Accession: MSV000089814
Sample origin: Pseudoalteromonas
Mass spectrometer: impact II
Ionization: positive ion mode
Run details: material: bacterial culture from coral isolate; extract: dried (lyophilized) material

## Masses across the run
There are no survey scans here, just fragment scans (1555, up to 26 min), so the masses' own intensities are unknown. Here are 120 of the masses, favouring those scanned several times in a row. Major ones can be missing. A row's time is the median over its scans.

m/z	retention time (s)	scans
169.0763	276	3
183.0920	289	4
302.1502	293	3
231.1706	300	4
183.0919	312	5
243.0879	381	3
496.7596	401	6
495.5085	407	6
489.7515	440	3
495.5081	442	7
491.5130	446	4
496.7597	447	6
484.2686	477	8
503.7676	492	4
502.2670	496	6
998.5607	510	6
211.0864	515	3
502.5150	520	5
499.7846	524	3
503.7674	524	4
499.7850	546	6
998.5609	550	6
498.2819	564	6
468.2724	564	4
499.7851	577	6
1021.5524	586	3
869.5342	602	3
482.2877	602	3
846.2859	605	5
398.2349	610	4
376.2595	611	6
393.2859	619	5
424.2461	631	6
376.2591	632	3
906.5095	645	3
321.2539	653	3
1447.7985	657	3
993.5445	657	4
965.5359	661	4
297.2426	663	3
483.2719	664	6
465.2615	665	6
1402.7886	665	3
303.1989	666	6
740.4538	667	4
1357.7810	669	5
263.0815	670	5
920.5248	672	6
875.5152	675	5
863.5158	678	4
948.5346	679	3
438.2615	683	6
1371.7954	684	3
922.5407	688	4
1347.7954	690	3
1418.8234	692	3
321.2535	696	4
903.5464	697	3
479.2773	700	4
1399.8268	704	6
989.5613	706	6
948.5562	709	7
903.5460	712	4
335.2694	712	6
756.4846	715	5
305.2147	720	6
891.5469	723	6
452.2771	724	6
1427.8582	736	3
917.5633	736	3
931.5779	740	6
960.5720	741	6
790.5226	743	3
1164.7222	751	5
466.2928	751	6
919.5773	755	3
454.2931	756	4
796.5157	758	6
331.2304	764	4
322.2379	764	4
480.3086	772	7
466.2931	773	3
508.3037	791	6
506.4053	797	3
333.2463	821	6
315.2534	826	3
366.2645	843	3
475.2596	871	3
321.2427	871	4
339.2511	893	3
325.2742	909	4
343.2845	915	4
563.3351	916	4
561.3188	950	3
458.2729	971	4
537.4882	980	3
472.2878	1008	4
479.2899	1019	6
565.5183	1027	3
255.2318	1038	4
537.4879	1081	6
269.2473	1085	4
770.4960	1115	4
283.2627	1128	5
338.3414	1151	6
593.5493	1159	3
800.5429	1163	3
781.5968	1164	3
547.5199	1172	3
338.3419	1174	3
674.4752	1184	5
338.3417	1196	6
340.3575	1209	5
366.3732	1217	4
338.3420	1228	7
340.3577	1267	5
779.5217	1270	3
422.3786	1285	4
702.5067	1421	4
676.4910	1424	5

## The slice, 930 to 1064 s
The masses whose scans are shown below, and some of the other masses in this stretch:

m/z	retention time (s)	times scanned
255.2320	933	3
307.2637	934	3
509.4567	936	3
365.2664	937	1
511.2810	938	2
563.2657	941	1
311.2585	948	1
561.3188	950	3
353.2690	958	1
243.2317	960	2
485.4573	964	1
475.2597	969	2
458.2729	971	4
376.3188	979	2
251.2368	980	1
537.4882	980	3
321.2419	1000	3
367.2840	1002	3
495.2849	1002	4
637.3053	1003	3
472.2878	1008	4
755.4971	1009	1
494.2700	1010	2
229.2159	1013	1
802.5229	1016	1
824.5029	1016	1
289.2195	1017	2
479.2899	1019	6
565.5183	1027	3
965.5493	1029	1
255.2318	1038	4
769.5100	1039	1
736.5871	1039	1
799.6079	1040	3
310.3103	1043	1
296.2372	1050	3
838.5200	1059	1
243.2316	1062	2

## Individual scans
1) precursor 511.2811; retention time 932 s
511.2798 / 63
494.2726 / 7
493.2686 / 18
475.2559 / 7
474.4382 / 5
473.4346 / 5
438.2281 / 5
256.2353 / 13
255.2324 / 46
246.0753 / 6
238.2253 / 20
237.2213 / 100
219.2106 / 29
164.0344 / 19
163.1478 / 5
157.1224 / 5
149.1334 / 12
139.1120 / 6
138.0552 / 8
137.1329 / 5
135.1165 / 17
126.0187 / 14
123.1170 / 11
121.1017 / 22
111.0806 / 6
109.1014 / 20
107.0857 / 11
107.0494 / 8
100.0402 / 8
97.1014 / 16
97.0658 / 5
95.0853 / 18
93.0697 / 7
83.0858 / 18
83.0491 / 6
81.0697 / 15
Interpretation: Ion formula probably C29H39N2O6+.
Peaks: 81.0697 C6H9+ | 83.0491 C5H7O+ | 83.0858 C6H11+ | 93.0697 C7H9+ | 95.0853 C7H11+ | 97.0658 C6H9O+ | 97.1014 C7H13+ | 100.0402 C4H6NO2+ | 107.0494 C7H7O+ | 107.0857 C8H11+ | 109.1014 C8H13+ | 111.0806 C7H11O+ | 121.1017 C9H13+ | 123.1170 C9H15+ | 126.0187 C5H4NO3+ | 135.1165 C10H15+ | 137.1329 C10H17+ | 138.0552 C7H8NO2+ | 139.1120 C9H15O+ | 149.1334 C11H17+ | 157.1224 C9H17O2+ | 163.1478 C12H19+ | 164.0344 C8H6NO3+ | 219.2106 C16H27+ | 237.2213 C16H29O+ | 246.0753 C13H12NO4+ | 255.2324 C16H31O2+ | 438.2281 C26H32NO5+ (C3H7NO lost) | 493.2686 C29H37N2O5+ (H2O lost) | 511.2798 C29H39N2O6+ precursor

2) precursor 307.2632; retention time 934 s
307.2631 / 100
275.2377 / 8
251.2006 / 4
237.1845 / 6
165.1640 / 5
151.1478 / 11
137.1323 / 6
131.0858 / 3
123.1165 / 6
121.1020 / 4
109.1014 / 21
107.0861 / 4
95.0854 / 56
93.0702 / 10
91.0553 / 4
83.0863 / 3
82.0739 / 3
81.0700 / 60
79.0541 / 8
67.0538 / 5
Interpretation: Ion formula C20H35O2+; adduct and structure open.
Peaks: 67.0538 C5H7+ | 79.0541 C6H7+ | 81.0700 C6H9+ | 83.0863 C6H11+ | 93.0702 C7H9+ | 95.0854 C7H11+ | 107.0861 C8H11+ | 109.1014 C8H13+ (C12H22O2 lost) | 121.1020 C9H13+ (C11H22O2 lost) | 123.1165 C9H15+ (C11H20O2 lost) | 131.0858 C10H11+ | 137.1323 C10H17+ (C10H18O2 lost) | 151.1478 C11H19+ (C9H16O2 lost) | 165.1640 C12H21+ (C8H14O2 lost) | 237.1845 C15H25O2+ (C5H10 lost) | 251.2006 C16H27O2+ (C4H8 lost) | 275.2377 C19H31O+ (CH4O lost) | 307.2631 C20H35O2+ precursor

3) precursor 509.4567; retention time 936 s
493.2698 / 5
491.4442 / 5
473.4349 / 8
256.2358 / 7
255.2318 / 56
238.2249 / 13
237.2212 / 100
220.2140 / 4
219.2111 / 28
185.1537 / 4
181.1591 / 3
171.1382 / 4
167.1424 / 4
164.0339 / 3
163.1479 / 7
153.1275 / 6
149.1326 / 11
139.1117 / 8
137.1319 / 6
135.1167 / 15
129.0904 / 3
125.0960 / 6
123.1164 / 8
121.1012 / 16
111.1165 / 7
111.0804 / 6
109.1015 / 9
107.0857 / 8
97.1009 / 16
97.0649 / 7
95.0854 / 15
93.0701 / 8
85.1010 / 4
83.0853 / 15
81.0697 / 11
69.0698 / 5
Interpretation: Ion formula C32H61O4+; adduct and structure open.
Peaks: 69.0698 C5H9+ | 81.0697 C6H9+ | 83.0853 C6H11+ | 93.0701 C7H9+ | 95.0854 C7H11+ | 97.0649 C6H9O+ | 97.1009 C7H13+ | 107.0857 C8H11+ | 109.1015 C8H13+ | 111.0804 C7H11O+ | 111.1165 C8H15+ | 121.1012 C9H13+ | 123.1164 C9H15+ | 125.0960 C8H13O+ | 135.1167 C10H15+ | 137.1319 C10H17+ | 139.1117 C9H15O+ | 149.1326 C11H17+ | 153.1275 C10H17O+ | 163.1479 C12H19+ | 167.1424 C11H19O+ | 219.2111 C16H27+ | 237.2212 C16H29O+ | 255.2318 C16H31O2+ | 473.4349 C32H57O2+ (2 H2O lost) | 491.4442 C32H59O3+ (H2O lost)

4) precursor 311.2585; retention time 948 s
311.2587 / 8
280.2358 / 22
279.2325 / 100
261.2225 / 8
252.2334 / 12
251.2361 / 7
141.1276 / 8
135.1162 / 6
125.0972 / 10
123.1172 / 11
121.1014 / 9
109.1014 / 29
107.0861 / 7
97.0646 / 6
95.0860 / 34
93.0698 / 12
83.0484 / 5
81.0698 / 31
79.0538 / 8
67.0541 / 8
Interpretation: Ion formula C19H35O3+; adduct and structure open.
Peaks: 67.0541 C5H7+ | 79.0538 C6H7+ | 81.0698 C6H9+ | 83.0484 C5H7O+ | 93.0698 C7H9+ | 95.0860 C7H11+ | 97.0646 C6H9O+ | 107.0861 C8H11+ | 109.1014 C8H13+ | 121.1014 C9H13+ (C10H22O3 lost) | 123.1172 C9H15+ (C10H20O3 lost) | 135.1162 C10H15+ (C9H20O3 lost) | 141.1276 C9H17O+ (C10H18O2 lost) | 251.2361 C17H31O+ (C2H4O2 lost) | 261.2225 C18H29O+ | 279.2325 C18H31O2+ (CH4O lost) | 311.2587 C19H35O3+ precursor

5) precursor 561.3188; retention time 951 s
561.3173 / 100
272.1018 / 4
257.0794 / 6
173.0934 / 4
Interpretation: Likely formula C33H46O6 ([M+Na]+, ion C33H46NaO6+).
Peaks: 173.0934 C10H14NaO+ | 257.0794 C13H14NaO4+ | 272.1018 C14H17NaO4+• | 561.3173 C33H46NaO6+ precursor

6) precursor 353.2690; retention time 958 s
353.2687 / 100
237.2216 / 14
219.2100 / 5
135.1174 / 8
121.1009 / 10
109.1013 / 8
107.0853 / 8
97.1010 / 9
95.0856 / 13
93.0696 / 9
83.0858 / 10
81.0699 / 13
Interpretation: Ion formula probably C21H37O4+.
Peaks: 81.0699 C6H9+ | 83.0858 C6H11+ | 93.0696 C7H9+ | 95.0856 C7H11+ | 97.1010 C7H13+ | 107.0853 C8H11+ | 109.1013 C8H13+ | 121.1009 C9H13+ | 135.1174 C10H15+ | 219.2100 C16H27+ (C5H10O4 lost) | 237.2216 C16H29O+ (C5H8O3 lost) | 353.2687 C21H37O4+ precursor

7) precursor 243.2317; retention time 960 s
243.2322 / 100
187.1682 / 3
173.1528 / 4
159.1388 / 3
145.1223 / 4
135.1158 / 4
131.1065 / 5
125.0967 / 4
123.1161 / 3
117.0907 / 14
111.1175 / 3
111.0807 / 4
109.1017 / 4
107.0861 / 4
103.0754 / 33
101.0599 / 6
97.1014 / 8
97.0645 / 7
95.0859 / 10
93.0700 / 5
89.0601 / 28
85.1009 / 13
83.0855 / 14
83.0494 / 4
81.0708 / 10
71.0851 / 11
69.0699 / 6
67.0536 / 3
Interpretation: Ion formula C15H31O2+; adduct and structure open.
Peaks: 67.0536 C5H7+ | 69.0699 C5H9+ (C10H22O2 lost) | 71.0851 C5H11+ (C10H20O2 lost) | 81.0708 C6H9+ | 83.0494 C5H7O+ | 83.0855 C6H11+ (C9H20O2 lost) | 85.1009 C6H13+ (C9H18O2 lost) | 93.0700 C7H9+ | 95.0859 C7H11+ | 97.0645 C6H9O+ | 97.1014 C7H13+ (C8H18O2 lost) | 101.0599 C5H9O2+ (C10H22 lost) | 103.0754 C5H11O2+ (C10H20 lost) | 107.0861 C8H11+ | 109.1017 C8H13+ | 111.0807 C7H11O+ | 111.1175 C8H15+ (C7H16O2 lost) | 117.0907 C6H13O2+ (C9H18 lost) | 123.1161 C9H15+ | 125.0967 C8H13O+ | 131.1065 C7H15O2+ (C8H16 lost) | 145.1223 C8H17O2+ (C7H14 lost) | 159.1388 C9H19O2+ (C6H12 lost) | 173.1528 C10H21O2+ (C5H10 lost) | 243.2322 C15H31O2+ precursor

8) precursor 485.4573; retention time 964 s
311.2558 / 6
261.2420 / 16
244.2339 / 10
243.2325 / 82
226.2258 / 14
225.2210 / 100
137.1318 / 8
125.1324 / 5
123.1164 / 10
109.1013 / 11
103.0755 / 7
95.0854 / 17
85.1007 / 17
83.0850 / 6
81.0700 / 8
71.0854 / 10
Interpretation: Ion formula C30H61O4+; adduct and structure open.
Peaks: 71.0854 C5H11+ | 81.0700 C6H9+ | 83.0850 C6H11+ | 85.1007 C6H13+ | 95.0854 C7H11+ | 103.0755 C5H11O2+ | 109.1013 C8H13+ | 123.1164 C9H15+ | 125.1324 C9H17+ | 137.1318 C10H17+ | 225.2210 C15H29O+ | 243.2325 C15H31O2+ | 261.2420 C15H33O3+

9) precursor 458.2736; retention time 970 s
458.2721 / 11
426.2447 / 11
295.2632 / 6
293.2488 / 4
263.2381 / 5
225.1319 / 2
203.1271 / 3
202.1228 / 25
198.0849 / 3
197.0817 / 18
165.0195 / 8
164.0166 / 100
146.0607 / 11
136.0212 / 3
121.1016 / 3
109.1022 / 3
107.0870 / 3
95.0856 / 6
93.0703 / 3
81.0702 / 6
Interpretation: By mass alone: 95.0856 C7H11+, 81.0702 C6H9+. No formula scored well. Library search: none.

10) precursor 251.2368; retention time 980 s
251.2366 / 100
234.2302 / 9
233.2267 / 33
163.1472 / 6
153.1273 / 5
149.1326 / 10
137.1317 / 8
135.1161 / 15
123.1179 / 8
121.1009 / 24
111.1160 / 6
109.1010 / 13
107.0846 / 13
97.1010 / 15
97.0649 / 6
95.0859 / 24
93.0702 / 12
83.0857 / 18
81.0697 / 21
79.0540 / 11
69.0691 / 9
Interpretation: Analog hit: FA 14:1 | [M+H-H2O]+ | delta +42.0470 | +C3H6. 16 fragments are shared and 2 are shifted. That gives C17H31O+. Probably C3H6 more (longer chain); the site is not known. The scaffold is a hypothesis.
Peaks: 79.0540 C6H7+ (C11H24O lost) | 81.0697 C6H9+ (C11H22O lost) | 83.0857 C6H11+ (C11H20O lost) | 93.0702 C7H9+ (C10H22O lost) | 95.0859 C7H11+ (C10H20O lost) | 97.0649 C6H9O+ (C11H22 lost) | 97.1010 C7H13+ (C10H18O lost) | 107.0846 C8H11+ (C9H20O lost) | 109.1010 C8H13+ (C9H18O lost) | 111.1160 C8H15+ (C9H16O lost) | 121.1009 C9H13+ (C8H18O lost) | 135.1161 C10H15+ (C7H16O lost) | 137.1317 C10H17+ (C7H14O lost) | 149.1326 C11H17+ (C6H14O lost) | 153.1273 C10H17O+ (C7H14 lost) | 163.1472 C12H19+ (C5H12O lost) | 233.2267 C17H29+ (H2O lost) | 251.2366 C17H31O+ precursor

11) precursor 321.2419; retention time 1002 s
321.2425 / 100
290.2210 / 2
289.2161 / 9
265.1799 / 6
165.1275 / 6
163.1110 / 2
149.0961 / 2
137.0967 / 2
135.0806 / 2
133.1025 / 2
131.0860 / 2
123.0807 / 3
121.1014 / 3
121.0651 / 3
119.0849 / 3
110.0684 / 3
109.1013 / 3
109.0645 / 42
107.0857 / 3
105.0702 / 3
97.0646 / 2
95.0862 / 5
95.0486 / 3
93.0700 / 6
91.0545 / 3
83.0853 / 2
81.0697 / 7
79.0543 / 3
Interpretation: Ion formula C20H33O3+; adduct and structure open.
Peaks: 79.0543 C6H7+ | 81.0697 C6H9+ | 83.0853 C6H11+ | 91.0545 C7H7+ | 93.0700 C7H9+ | 95.0486 C6H7O+ | 95.0862 C7H11+ | 97.0646 C6H9O+ | 105.0702 C8H9+ | 107.0857 C8H11+ | 109.0645 C7H9O+ | 109.1013 C8H13+ | 119.0849 C9H11+ | 121.0651 C8H9O+ | 121.1014 C9H13+ | 123.0807 C8H11O+ (C12H22O2 lost) | 131.0860 C10H11+ (C10H22O3 lost) | 135.0806 C9H11O+ (C11H22O2 lost) | 137.0967 C9H13O+ (C11H20O2 lost) | 149.0961 C10H13O+ (C10H20O2 lost) | 163.1110 C11H15O+ (C9H18O2 lost) | 165.1275 C11H17O+ (C9H16O2 lost) | 265.1799 C16H25O3+ (C4H8 lost) | 289.2161 C19H29O2+ (CH4O lost) | 321.2425 C20H33O3+ precursor

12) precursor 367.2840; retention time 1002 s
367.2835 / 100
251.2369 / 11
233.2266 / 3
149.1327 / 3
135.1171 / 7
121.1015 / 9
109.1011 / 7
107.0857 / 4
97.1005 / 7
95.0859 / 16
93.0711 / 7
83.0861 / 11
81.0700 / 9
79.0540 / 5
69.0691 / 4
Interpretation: Ion formula probably C22H39O4+.
Peaks: 69.0691 C5H9+ | 79.0540 C6H7+ | 81.0700 C6H9+ | 83.0861 C6H11+ | 95.0859 C7H11+ | 97.1005 C7H13+ | 107.0857 C8H11+ | 109.1011 C8H13+ | 121.1015 C9H13+ | 135.1171 C10H15+ | 149.1327 C11H17+ | 233.2266 C17H29+ (C5H10O4 lost) | 251.2369 C17H31O+ (C5H8O3 lost) | 367.2835 C22H39O4+ precursor

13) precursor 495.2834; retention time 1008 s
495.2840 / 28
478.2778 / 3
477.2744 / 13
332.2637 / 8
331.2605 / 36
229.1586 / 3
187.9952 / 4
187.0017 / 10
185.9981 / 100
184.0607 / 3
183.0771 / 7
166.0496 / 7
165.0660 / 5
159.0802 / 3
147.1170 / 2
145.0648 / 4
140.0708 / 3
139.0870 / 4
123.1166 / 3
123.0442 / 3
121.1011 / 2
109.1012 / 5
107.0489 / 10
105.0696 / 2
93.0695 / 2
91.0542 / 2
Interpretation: Ion formula C29H39N2O5+; adduct and structure open. A better scan would help confirm this. Some main peaks are unassigned, so the spectrum may be mixed.

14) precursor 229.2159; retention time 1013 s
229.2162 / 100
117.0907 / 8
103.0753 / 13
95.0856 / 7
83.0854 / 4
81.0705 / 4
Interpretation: Likely formula C14H28O2 ([M+H]+, ion C14H29O2+).
Peaks: 81.0705 C6H9+ | 83.0854 C6H11+ (C8H18O2 lost) | 95.0856 C7H11+ | 103.0753 C5H11O2+ (C9H18 lost) | 117.0907 C6H13O2+ (C8H16 lost) | 229.2162 C14H29O2+ precursor
Chance of each structure for C14H28O2 [M+H]+: Methyl tridecanoate, CCCCCCCCCCCCC(=O)OC (0.43) | Dodecyl acetate, CCCCCCCCCCCCOC(C)=O (0.09) | none of these (0.48)

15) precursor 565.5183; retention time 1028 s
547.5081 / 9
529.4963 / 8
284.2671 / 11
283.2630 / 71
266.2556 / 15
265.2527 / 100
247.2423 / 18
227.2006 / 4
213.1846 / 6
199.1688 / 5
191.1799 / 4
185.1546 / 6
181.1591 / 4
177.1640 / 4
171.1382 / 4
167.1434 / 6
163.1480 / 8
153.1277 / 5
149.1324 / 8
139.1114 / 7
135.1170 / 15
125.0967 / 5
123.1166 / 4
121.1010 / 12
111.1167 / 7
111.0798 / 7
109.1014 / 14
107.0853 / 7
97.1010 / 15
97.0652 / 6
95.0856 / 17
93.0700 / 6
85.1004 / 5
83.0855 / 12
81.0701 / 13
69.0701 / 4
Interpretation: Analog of DG 36:2; mass difference -56.0262, -C3H4O. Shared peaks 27, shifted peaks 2. Likely C36H68O4, observed as [M+H]+. The scaffold is a hypothesis.
Peaks: 69.0701 C5H9+ | 81.0701 C6H9+ | 83.0855 C6H11+ | 85.1004 C6H13+ | 95.0856 C7H11+ | 97.1010 C7H13+ | 109.1014 C8H13+ | 111.1167 C8H15+ | 121.1010 C9H13+ | 123.1166 C9H15+ | 125.0967 C8H13O+ | 135.1170 C10H15+ | 139.1114 C9H15O+ | 149.1324 C11H17+ | 153.1277 C10H17O+ | 163.1480 C12H19+ | 167.1434 C11H19O+ | 171.1382 C10H19O2+ | 177.1640 C13H21+ | 181.1591 C12H21O+ | 191.1799 C14H23+ | 199.1688 C12H23O2+ | 213.1846 C13H25O2+ | 247.2423 C18H31+ | 265.2527 C18H33O+ | 283.2630 C18H35O2+ | 529.4963 C36H65O2+ (2 H2O lost) | 547.5081 C36H67O3+ (H2O lost)

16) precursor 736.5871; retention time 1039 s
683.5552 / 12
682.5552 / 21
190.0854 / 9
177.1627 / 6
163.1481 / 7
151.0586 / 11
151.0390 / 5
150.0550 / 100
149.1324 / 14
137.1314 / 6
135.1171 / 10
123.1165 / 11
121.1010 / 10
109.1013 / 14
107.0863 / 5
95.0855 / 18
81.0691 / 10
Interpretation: Precursor loses 3 H2O to 682.5552. Candidate ion formulas, none certain: C47H78NO5+, score 0.71. Under C47H78NO5+: fragment formulas: 682.5552 C47H72NO2+, 190.0854 C11H12NO2+, 163.1481 C12H19+, 151.0390 C8H7O3+, 150.0550 C8H8NO2+, 149.1324 C11H17+, 135.1171 C10H15+, 123.1165 C9H15+, 121.1010 C9H13+, 109.1013 C8H13+, 107.0863 C8H11+, 95.0855 C7H11+, 81.0691 C6H9+. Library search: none.

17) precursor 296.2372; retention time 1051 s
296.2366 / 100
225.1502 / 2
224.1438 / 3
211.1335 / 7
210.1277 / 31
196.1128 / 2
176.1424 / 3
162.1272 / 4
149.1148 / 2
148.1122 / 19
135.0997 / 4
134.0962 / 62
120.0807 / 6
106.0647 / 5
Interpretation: Likely formula C21H29N ([M+H]+, ion C21H30N+).
Peaks: 106.0647 C7H8N+ (C14H22 lost) | 120.0807 C8H10N+ (C13H20 lost) | 134.0962 C9H12N+ (C12H18 lost) | 148.1122 C10H14N+ (C11H16 lost) | 162.1272 C11H16N+ (C10H14 lost) | 176.1424 C12H18N+ (C9H12 lost) | 210.1277 C15H16N+ (C6H14 lost) | 224.1438 C16H18N+ (C5H12 lost) | 296.2366 C21H30N+ precursor

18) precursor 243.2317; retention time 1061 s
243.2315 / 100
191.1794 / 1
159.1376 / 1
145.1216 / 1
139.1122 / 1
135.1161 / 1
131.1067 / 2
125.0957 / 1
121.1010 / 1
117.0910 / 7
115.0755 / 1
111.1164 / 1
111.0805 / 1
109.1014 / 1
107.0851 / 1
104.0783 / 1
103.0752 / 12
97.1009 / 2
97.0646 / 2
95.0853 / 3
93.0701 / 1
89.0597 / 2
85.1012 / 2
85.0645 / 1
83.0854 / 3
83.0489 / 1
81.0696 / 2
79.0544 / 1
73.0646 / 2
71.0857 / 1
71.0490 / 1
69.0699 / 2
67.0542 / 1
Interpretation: Ion formula C15H31O2+; adduct and structure open. Class: Fatty Acyls.
Peaks: 67.0542 C5H7+ | 69.0699 C5H9+ (C10H22O2 lost) | 71.0490 C4H7O+ (C11H24O lost) | 71.0857 C5H11+ (C10H20O2 lost) | 73.0646 C4H9O+ (C11H22O lost) | 79.0544 C6H7+ | 81.0696 C6H9+ | 83.0489 C5H7O+ | 83.0854 C6H11+ (C9H20O2 lost) | 85.0645 C5H9O+ (C10H22O lost) | 85.1012 C6H13+ (C9H18O2 lost) | 93.0701 C7H9+ | 95.0853 C7H11+ | 97.0646 C6H9O+ | 97.1009 C7H13+ (C8H18O2 lost) | 103.0752 C5H11O2+ (C10H20 lost) | 107.0851 C8H11+ | 109.1014 C8H13+ | 111.0805 C7H11O+ | 111.1164 C8H15+ (C7H16O2 lost) | 115.0755 C6H11O2+ (C9H20 lost) | 117.0910 C6H13O2+ (C9H18 lost) | 121.1010 C9H13+ | 125.0957 C8H13O+ | 131.1067 C7H15O2+ (C8H16 lost) | 145.1216 C8H17O2+ (C7H14 lost) | 159.1376 C9H19O2+ (C6H12 lost) | 191.1794 C14H23+ | 243.2315 C15H31O2+ precursor

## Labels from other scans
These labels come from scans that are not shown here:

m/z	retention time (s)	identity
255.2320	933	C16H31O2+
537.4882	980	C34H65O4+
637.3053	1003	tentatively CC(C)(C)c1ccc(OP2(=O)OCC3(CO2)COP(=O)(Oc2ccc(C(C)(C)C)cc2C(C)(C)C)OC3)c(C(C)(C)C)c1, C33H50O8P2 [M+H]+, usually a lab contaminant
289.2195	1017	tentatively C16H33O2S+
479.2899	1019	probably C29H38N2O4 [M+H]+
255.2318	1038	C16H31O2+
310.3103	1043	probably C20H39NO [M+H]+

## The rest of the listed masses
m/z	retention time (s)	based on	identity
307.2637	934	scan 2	C20H35O2+
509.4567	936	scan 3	C32H61O4+
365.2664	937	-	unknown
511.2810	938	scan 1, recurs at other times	tentatively C29H39N2O6+ (perhaps background, or a peak's tail)
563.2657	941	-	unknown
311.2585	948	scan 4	C19H35O3+
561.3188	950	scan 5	probably C33H46O6 [M+Na]+
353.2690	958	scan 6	tentatively C21H37O4+
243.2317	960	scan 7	C15H31O2+
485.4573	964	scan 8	C30H61O4+
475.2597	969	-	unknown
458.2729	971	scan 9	unknown
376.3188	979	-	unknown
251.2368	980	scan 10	C17H31O+
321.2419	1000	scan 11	C20H33O3+
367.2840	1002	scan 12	tentatively C22H39O4+
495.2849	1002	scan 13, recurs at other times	probably C29H39N2O5+ (the spectrum may be mixed) (perhaps background, or a peak's tail)
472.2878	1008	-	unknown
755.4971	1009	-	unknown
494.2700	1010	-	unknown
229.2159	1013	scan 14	probably C14H28O2 [M+H]+
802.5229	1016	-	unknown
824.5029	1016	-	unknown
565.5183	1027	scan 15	probably C36H68O4 [M+H]+
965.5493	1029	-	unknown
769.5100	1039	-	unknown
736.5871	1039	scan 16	unknown
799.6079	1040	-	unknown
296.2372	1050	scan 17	probably C21H29N [M+H]+
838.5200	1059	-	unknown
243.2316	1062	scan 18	C15H31O2+